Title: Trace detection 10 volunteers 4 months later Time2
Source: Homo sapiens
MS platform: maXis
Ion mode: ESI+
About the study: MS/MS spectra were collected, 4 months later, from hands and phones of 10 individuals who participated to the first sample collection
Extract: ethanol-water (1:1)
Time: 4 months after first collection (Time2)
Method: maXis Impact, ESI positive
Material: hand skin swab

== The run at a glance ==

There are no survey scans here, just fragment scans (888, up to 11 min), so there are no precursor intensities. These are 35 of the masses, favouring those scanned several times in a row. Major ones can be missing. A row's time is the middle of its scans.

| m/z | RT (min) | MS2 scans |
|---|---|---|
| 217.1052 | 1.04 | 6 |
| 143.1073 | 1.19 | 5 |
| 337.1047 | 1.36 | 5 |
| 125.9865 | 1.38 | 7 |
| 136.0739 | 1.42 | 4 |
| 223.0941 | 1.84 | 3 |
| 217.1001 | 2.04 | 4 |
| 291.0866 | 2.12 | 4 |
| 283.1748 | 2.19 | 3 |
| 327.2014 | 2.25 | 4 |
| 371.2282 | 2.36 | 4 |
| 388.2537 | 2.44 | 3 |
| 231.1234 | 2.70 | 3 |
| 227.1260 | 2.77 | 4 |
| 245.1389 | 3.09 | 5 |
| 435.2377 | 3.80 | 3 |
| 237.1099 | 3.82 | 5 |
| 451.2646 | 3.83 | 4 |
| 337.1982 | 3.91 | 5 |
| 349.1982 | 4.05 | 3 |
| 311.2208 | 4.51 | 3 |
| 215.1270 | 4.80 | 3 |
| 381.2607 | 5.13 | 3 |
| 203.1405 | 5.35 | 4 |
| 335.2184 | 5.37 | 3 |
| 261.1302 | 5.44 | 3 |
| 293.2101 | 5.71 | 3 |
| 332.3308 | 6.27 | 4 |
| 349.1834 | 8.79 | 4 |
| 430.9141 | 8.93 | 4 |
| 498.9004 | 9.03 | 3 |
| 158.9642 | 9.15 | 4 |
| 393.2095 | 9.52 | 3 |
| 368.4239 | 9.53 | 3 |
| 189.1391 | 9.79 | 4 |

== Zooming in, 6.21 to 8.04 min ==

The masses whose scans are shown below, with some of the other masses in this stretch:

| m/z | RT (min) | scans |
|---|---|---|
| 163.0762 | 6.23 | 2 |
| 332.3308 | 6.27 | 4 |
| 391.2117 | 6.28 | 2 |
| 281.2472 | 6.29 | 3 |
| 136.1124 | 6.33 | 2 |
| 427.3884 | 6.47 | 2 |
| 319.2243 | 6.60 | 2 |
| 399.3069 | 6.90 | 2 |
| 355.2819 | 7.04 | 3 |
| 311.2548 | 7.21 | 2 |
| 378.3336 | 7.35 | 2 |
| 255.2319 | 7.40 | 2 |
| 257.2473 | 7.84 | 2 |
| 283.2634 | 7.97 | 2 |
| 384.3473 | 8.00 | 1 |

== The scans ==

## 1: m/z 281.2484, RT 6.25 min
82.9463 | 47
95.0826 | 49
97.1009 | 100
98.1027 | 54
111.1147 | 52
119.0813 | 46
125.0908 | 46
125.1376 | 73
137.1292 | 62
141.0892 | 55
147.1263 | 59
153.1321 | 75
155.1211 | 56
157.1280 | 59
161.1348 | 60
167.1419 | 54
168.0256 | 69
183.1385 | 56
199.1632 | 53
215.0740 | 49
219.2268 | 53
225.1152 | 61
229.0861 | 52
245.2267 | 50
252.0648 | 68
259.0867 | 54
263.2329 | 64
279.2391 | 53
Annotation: Best ion formula, uncertain: C18H33O2+. Much of the strong signal is not assigned to this ion.

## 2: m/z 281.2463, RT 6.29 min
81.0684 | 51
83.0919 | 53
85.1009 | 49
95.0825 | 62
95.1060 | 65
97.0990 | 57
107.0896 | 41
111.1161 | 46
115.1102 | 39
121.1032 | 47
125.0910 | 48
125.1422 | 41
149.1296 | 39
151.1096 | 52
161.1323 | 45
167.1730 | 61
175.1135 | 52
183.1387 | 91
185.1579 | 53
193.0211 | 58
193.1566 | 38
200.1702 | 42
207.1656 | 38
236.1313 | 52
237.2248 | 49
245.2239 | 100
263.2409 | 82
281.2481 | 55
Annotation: Best ion formula, uncertain: C18H33O2+. Much of the strong signal is not assigned to this ion.

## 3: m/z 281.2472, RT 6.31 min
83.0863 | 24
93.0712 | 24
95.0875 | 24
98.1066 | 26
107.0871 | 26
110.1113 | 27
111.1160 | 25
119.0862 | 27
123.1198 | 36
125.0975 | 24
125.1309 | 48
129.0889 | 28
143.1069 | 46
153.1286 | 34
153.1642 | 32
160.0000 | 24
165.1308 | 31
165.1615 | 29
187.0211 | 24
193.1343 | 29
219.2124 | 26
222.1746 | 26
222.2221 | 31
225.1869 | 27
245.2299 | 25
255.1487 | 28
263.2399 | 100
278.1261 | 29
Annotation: Best ion formula, uncertain: C18H33O2+. Much of the strong signal is not assigned to this ion.

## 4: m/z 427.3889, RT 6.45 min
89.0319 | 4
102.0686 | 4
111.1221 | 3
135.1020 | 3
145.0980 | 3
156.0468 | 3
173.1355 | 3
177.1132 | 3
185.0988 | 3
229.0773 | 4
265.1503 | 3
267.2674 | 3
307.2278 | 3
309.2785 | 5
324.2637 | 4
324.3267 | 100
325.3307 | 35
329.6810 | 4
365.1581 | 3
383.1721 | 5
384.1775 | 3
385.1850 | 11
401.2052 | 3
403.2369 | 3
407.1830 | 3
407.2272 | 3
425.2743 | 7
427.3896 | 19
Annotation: Tentatively carboxymethyl-dimethyl-[3-(octadecanoylamino)propyl]azanium, CCCCCCCCCCCCCCCCCC(=O)NCCC[N+](C)(C)CC(=O)[O-] or a related isomer (C25H50N2O3, [M+H]+).
Peaks: 427.3896 precursor | 324.3267 C21H42NO+ | 309.2785 C20H37O2+

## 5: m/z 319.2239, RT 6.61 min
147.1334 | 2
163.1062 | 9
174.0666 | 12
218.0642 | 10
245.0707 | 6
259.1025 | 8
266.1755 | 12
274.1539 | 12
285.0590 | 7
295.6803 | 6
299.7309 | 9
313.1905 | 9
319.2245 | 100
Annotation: The ion is C18H32NaO3+. This ion alone may not settle the call.

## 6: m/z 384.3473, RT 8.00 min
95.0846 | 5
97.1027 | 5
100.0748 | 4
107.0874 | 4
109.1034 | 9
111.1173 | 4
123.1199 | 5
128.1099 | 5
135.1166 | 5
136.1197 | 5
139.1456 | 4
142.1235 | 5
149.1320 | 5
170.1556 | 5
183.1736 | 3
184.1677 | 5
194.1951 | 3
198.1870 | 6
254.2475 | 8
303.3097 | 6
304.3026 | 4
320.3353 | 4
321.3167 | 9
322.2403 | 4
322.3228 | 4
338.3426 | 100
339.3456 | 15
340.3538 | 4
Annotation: The ion is C23H46NO3+.
Peaks: 338.3426 C22H44NO+ loss of CH2O2 | 321.3167 C22H41O+ loss of CH5NO2 | 254.2475 C16H32NO+ | 198.1870 C12H24NO+ | 184.1677 C11H22NO+ | 170.1556 C10H20NO+ | 149.1320 C11H17+ | 142.1235 C8H16NO+ | 135.1166 C10H15+ | 100.0748 C5H10NO+ | 97.1027 C7H13+ | 95.0846 C7H11+

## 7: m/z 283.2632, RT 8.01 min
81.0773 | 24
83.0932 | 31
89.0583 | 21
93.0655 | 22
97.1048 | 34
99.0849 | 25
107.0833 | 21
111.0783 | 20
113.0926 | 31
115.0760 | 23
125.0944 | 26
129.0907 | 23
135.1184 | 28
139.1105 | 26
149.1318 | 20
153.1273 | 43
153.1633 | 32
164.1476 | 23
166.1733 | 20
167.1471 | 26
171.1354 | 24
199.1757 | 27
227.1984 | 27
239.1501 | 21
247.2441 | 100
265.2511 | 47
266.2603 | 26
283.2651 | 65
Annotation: The ion is C18H35O2+.
Peaks: 283.2651 precursor | 265.2511 C18H33O+ loss of H2O | 247.2441 C18H31+ loss of 2 H2O | 227.1984 C14H27O2+ loss of C4H8 | 153.1633 C11H21+ | 153.1273 C10H17O+ | 149.1318 C11H17+ | 139.1105 C9H15O+ | 135.1184 C10H15+ | 129.0907 C7H13O2+ | 125.0944 C8H13O+ | 115.0760 C6H11O2+

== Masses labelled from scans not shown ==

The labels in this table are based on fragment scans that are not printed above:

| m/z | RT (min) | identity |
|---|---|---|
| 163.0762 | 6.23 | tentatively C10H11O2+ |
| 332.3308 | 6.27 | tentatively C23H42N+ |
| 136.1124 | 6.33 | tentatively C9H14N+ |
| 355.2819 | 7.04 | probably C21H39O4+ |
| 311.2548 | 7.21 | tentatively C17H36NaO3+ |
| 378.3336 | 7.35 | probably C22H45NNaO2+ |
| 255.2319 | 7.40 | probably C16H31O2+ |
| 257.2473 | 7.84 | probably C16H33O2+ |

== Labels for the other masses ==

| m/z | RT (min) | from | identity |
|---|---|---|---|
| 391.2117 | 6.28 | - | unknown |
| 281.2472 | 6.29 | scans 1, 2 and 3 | tentatively C18H33O2+ (the spectrum may be mixed) |
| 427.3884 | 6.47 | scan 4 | tentatively carboxymethyl-dimethyl-[3-(octadecanoylamino)propyl]azanium or an isomer, C25H50N2O3 [M+H]+, usually a lab contaminant |
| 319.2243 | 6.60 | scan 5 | probably C18H32NaO3+ |
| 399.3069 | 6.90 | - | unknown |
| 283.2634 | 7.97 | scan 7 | C18H35O2+ |
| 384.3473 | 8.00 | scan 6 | C23H46NO3+ |